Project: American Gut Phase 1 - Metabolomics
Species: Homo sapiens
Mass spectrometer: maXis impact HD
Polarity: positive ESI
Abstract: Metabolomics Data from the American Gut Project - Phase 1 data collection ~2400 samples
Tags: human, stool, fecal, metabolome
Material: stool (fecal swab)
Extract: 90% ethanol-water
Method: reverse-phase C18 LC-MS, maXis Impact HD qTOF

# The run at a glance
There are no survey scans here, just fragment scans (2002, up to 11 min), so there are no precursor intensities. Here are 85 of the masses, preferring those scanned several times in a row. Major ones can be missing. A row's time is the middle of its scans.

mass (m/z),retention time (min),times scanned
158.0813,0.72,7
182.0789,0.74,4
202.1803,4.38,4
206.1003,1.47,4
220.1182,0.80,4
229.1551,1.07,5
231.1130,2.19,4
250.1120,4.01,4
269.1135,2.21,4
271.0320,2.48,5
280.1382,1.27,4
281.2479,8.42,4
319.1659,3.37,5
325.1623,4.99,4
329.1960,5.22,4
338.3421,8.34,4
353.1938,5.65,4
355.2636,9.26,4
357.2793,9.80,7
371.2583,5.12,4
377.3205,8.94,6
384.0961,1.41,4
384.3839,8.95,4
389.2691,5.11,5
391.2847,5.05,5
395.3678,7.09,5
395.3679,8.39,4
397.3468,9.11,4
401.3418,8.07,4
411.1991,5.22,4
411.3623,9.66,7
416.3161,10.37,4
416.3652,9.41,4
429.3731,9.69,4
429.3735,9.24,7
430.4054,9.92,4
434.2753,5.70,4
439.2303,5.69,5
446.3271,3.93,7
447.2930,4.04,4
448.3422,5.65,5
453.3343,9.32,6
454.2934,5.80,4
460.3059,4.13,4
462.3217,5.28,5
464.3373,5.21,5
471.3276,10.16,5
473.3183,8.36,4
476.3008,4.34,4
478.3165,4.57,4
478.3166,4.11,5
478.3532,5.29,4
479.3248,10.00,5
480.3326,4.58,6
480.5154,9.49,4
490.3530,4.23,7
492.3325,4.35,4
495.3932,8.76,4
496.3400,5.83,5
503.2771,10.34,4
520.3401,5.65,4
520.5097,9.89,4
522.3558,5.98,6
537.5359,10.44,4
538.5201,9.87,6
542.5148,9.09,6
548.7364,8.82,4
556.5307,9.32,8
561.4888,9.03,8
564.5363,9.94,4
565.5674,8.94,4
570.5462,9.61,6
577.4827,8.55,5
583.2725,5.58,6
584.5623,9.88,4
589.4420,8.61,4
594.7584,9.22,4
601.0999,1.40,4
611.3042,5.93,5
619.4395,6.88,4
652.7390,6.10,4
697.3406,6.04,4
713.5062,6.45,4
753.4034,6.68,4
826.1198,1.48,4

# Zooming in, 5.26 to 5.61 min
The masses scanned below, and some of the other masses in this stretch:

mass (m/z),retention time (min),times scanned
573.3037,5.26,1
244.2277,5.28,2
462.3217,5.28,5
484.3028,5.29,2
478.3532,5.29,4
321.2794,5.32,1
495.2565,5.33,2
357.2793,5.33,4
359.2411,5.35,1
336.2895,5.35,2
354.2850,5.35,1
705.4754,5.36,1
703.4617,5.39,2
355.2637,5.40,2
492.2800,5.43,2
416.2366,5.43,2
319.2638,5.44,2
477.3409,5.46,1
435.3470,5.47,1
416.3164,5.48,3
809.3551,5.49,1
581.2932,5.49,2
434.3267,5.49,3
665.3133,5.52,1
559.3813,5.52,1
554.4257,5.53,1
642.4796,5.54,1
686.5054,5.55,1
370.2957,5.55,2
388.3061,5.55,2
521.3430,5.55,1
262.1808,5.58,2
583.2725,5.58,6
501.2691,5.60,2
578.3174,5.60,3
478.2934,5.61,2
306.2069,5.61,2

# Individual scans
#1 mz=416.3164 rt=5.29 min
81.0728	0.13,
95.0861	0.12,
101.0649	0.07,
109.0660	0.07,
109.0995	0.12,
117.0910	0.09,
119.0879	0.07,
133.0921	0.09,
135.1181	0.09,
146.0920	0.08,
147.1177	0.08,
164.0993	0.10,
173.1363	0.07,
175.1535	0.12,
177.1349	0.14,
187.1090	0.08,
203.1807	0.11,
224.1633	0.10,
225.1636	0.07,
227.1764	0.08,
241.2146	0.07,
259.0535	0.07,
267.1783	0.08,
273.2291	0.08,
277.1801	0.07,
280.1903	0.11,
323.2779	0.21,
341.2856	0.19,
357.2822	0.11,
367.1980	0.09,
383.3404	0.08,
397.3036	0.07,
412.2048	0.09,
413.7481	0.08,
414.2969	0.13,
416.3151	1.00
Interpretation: Ion formula probably C26H42NO3+.

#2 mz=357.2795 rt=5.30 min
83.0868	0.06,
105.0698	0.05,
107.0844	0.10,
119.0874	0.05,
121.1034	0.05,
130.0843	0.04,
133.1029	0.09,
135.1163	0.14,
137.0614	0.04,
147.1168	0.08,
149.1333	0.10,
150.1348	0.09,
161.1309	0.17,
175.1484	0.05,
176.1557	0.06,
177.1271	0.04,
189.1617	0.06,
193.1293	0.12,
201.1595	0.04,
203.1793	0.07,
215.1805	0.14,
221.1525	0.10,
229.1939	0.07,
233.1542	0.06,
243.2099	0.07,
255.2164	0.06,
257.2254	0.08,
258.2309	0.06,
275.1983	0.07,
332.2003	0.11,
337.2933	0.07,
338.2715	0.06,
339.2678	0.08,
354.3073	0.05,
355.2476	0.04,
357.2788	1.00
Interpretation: Ion formula C24H37O2+; adduct and structure open.

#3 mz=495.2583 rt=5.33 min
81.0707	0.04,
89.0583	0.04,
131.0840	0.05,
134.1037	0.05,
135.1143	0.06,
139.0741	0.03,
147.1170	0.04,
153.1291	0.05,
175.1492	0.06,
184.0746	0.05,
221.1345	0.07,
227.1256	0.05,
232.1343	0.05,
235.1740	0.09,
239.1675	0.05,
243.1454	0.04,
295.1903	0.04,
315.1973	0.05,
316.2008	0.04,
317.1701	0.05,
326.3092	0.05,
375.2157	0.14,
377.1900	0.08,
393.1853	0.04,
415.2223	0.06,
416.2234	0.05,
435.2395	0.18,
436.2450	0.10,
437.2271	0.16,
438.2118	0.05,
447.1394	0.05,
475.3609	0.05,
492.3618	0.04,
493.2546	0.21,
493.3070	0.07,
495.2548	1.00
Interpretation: Ion formula probably C24H40NaO9+. A better scan would help confirm this.

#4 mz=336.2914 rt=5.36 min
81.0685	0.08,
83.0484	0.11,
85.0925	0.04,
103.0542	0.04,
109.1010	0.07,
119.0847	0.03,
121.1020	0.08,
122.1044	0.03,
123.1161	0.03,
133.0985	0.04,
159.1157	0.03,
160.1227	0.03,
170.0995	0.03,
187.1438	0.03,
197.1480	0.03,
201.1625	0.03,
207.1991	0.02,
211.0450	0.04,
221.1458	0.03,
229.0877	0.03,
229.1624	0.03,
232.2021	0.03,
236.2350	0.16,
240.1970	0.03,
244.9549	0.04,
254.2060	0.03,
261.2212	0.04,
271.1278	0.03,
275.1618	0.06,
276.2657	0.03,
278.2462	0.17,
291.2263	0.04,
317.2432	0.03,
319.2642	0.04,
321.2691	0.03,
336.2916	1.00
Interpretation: Neutral losses: NH3 to 319.2642. By mass alone: 123.1161 C9H15+, 109.1010 C8H13+, 103.0542 C8H7+. No formula scored well. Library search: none.

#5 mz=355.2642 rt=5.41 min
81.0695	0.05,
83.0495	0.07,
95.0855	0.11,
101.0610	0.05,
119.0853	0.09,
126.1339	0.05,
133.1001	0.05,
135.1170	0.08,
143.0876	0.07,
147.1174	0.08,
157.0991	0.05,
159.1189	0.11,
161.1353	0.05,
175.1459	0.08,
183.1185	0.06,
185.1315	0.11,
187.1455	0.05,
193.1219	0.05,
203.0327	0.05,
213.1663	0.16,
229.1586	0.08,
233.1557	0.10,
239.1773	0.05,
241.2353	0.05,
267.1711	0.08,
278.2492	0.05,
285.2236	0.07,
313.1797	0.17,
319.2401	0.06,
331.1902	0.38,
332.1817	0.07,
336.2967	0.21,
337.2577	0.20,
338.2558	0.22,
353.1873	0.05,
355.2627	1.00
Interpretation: Ion formula probably C24H35O2+. A better scan would help confirm this.

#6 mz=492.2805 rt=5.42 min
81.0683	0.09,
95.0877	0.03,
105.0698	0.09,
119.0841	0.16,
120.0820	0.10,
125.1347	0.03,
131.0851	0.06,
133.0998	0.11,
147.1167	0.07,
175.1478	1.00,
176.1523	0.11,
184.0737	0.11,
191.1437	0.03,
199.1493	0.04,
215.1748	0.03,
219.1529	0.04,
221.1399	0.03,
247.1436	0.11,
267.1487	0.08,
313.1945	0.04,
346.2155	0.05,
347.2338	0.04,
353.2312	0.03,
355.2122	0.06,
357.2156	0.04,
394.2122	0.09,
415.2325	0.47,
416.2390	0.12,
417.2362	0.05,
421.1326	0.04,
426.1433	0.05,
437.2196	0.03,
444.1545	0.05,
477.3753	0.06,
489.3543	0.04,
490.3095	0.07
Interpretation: C23H42NO10+; most likely C23H38O10 as [M+NH4]+. No structure assigned. A better scan would help confirm this.
Fragment ions:
- 105.0698 C8H9+
- 131.0851 C10H11+
- 147.1167 C11H15+
- 175.1478 C13H19+
- 355.2122 C19H31O6+
- 415.2325 C21H35O8+ (C2H7NO2 lost)
- 416.2390 C21H36O8+•

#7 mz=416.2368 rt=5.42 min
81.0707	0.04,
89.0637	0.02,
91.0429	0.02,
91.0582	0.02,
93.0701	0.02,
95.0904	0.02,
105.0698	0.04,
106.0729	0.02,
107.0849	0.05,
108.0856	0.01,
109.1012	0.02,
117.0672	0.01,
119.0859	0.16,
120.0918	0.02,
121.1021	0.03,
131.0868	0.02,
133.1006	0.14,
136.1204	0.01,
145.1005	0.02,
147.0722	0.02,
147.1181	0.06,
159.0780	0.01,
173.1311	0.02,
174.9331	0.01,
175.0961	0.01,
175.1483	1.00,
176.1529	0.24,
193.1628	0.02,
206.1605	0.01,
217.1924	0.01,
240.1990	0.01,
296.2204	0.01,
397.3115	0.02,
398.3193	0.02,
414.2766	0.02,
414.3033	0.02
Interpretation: [M+H]+ of C23H33N3O2S; best candidate, uncertain: Cc1cc(C(C)(C)C)cc(C)c1CN1CCN(c2ccc(S(N)(=O)=O)cc2)CC1.
Fragment ions:
- 105.0698 C8H9+
- 107.0849 C8H11+
- 119.0859 C9H11+
- 133.1006 C10H13+
- 175.1483 C13H19+
Structure candidates for C23H33N3O2S [M+H]+, most likely first:
- Cc1cc(C(C)(C)C)cc(C)c1CN1CCN(c2ccc(S(N)(=O)=O)cc2)CC1, p=0.51
- something else, p=0.49

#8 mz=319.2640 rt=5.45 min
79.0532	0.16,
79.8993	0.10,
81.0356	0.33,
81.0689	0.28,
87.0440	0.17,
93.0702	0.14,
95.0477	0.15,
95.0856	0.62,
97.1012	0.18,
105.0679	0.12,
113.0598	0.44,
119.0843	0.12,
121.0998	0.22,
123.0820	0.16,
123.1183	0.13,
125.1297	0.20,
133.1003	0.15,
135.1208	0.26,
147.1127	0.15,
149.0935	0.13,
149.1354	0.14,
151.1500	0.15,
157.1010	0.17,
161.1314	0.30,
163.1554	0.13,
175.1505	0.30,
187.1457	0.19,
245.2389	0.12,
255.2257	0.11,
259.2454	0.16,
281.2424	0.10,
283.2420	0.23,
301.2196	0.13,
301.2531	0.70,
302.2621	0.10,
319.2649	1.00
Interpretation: Neutral losses: H2O to 301.2531, 2 H2O to 283.2420. Ranked ion formulas (unconfirmed): C21H35O2+ 0.65. Top candidate: [M+H]+ of C21H34O2. Under C21H35O2+: fragment formulas: 301.2531 C21H33O+, 283.2420 C21H31+, 161.1314 C12H17+, 157.1010 C12H13+, 133.1003 C10H13+, 113.0598 C6H9O2+, 97.1012 C7H13+, 95.0856 C7H11+, 93.0702 C7H9+, 87.0440 C4H7O2+, 81.0689 C6H9+, 79.0532 C6H7+. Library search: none.

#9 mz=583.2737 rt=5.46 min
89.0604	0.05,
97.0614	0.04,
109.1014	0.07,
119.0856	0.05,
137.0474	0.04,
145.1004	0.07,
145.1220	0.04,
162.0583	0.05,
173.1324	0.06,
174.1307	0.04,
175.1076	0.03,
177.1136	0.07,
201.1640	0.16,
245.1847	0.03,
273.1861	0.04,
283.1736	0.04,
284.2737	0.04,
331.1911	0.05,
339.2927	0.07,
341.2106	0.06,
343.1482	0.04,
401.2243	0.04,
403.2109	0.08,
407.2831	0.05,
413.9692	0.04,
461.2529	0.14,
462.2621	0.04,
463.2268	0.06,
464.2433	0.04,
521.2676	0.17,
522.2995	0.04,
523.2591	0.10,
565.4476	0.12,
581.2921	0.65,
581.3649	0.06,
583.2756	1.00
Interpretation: Neutral losses: C6H12O6 to 403.2109. By mass alone: 173.1324 C13H17+, 145.1220 C8H17O2+, 145.1004 C11H13+, 119.0856 C9H11+, 109.1014 C8H13+. No formula scored well. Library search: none.

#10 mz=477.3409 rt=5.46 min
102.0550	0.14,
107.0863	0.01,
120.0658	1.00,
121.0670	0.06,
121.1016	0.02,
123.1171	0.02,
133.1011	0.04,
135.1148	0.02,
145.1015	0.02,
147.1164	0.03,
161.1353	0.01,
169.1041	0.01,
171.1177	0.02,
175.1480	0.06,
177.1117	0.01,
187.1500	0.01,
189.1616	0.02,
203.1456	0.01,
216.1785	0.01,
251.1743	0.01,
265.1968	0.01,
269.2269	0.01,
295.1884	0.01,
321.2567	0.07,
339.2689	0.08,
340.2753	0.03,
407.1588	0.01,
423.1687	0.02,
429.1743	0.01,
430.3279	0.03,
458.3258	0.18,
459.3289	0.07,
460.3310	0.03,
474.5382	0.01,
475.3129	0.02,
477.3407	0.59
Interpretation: By mass alone: 120.0658 C4H10NO3+, 102.0550 C4H8NO2+. No formula scored well. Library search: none.

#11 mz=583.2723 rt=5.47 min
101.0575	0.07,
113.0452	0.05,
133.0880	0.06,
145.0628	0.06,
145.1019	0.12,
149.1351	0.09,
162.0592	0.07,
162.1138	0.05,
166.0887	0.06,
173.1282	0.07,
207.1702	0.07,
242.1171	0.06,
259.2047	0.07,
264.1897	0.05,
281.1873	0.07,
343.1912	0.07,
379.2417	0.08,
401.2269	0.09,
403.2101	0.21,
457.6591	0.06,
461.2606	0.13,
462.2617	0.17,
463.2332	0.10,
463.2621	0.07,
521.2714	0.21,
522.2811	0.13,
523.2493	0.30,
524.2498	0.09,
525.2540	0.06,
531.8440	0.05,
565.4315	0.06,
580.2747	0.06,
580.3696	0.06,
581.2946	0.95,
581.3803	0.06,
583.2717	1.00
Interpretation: Ion formula probably C27H44NaO12+. A better scan would help confirm this.
Fragment ions:
- 145.0628 C8H10NaO+
- 145.1019 C11H13+
- 259.2047 C18H27O+
- 281.1873 C18H26NaO+
- 403.2101 C21H32NaO6+
- 462.2617 C26H38O7+•
- 463.2332 C25H35O8+
- 521.2714 C26H42NaO9+ (CH2O3 lost)
- 522.2811 C26H43NaO9+•
- 523.2493 C25H40NaO10+ (C2H4O2 lost)
- 583.2717 C27H44NaO12+ precursor

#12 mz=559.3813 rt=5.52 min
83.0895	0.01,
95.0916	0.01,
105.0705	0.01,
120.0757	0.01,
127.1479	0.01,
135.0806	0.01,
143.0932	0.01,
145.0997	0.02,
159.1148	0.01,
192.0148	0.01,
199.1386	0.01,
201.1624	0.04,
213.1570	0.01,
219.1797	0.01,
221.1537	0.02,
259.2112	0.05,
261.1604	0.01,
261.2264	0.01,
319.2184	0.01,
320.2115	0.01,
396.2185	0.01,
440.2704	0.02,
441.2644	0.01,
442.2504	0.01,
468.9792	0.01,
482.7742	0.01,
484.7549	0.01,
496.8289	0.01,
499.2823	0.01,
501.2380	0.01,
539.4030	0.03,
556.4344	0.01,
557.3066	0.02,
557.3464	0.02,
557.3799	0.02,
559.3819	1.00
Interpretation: By mass alone: 135.0806 C9H11O+, 127.1479 C9H19+. No formula scored well. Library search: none.

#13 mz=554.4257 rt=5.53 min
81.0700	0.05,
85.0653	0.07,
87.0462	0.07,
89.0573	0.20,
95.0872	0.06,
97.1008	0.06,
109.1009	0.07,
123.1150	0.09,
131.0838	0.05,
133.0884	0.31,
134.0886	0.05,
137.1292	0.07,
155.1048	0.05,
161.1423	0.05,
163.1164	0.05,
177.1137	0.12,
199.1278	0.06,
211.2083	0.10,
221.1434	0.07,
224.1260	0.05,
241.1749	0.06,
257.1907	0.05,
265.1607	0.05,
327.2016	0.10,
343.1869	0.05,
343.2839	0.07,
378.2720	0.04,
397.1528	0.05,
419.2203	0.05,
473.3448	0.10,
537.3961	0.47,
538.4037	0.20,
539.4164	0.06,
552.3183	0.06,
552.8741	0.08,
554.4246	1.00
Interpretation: By mass alone: 109.1009 C8H13+, 97.1008 C7H13+, 85.0653 C5H9O+, 81.0700 C6H9+. No formula scored well. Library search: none.

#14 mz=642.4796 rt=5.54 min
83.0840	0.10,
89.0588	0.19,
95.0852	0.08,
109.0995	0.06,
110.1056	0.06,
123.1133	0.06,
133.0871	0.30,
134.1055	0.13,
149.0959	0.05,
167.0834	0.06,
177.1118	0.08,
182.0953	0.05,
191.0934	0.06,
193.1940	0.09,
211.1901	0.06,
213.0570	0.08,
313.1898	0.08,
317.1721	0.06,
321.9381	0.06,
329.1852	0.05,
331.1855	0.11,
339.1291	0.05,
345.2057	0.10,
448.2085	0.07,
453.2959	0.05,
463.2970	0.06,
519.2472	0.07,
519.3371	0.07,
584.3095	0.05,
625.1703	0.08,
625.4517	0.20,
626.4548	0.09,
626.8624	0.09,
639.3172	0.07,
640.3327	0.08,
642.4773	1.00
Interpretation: Neutral losses: NH3 to 625.4517. By mass alone: 149.0959 C10H13O+, 95.0852 C7H11+. No formula scored well. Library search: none.

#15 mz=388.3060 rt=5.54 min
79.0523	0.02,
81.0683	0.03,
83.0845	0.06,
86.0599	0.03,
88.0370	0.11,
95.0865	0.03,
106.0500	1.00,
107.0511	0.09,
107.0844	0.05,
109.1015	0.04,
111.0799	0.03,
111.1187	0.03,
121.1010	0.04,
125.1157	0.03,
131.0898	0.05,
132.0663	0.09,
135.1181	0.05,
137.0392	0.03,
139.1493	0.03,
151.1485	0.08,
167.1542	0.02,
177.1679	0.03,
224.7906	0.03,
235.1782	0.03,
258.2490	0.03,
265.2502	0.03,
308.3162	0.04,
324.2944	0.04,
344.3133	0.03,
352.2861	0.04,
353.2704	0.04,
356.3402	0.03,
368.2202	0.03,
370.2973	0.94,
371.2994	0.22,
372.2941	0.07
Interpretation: C21H42NO5+; most likely C21H41NO5 as [M+H]+. No structure assigned.

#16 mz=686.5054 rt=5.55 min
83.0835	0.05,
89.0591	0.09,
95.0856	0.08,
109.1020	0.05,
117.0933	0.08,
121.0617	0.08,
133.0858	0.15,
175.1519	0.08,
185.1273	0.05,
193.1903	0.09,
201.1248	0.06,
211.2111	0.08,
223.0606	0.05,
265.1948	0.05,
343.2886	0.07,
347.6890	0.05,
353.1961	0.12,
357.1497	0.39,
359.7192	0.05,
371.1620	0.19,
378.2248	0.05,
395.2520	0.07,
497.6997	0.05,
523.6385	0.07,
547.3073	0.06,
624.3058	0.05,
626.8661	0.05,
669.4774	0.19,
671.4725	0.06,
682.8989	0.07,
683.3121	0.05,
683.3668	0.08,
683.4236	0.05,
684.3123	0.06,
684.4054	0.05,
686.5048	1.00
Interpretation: Ion formula probably C34H72NO12+. This spectrum alone may not be enough to confirm it.

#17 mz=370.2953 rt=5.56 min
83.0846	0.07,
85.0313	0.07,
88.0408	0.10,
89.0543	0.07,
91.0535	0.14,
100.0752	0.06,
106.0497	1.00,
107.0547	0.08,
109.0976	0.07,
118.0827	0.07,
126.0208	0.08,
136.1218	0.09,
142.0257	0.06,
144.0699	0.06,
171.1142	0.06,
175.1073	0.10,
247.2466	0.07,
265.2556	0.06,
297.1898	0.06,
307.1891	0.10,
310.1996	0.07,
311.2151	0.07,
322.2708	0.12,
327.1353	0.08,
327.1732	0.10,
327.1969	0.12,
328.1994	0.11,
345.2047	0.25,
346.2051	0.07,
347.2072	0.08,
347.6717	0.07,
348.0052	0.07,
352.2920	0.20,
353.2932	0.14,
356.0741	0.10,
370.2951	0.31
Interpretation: Elutes with scan 15, and the two masses fit one molecule, C21H41NO5, as [M+H]+ there and [M+H-H2O]+ here. So this ion is probably C21H40NO4+.
Fragment ions:
- 83.0846 C6H11+
- 91.0535 C7H7+
- 100.0752 C5H10NO+
- 106.0497 C3H8NO3+
- 370.2951 C21H40NO4+ precursor

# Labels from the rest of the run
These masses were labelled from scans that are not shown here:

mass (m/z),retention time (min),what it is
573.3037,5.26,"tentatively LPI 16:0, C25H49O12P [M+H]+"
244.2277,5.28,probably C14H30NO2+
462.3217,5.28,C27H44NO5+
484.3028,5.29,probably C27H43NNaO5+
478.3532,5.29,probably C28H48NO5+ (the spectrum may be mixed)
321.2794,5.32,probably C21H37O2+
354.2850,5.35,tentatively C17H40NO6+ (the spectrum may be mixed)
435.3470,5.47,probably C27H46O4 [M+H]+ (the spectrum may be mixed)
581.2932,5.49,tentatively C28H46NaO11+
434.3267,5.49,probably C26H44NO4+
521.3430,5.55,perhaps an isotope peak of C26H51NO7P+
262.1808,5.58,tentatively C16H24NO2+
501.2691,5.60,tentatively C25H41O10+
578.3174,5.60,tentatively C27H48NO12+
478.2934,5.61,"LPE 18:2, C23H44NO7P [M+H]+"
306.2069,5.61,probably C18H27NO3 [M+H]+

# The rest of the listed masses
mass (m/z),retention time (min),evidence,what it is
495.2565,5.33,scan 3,tentatively C24H40NaO9+
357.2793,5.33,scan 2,probably C24H37O2+
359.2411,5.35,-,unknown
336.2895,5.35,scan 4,unknown
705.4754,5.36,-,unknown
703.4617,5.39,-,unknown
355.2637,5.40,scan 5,tentatively C24H35O2+
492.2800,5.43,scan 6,probably C23H38O10 [M+NH4]+
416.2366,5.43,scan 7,"tentatively Cc1cc(C(C)(C)C)cc(C)c1CN1CCN(c2ccc(S(N)(=O)=O)cc2)CC1, C23H33N3O2S [M+H]+"
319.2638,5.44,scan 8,unknown
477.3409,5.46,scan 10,unknown
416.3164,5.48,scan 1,tentatively C26H42NO3+
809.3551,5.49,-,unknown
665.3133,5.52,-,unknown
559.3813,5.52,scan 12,unknown
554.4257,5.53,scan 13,unknown
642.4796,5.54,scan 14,unknown
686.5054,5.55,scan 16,tentatively C34H72NO12+
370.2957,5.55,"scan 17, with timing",probably [M+H-H2O]+ of the molecule that gives 388.3061 (C21H41NO5)
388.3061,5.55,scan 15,probably C21H41NO5 [M+H]+
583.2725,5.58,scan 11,tentatively C27H44NaO12+

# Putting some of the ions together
- At 5.55 min, 2 masses probably come from one molecule, C21H41NO5: 388.3061 [M+H]+ and 370.2957 [M+H-H2O]+.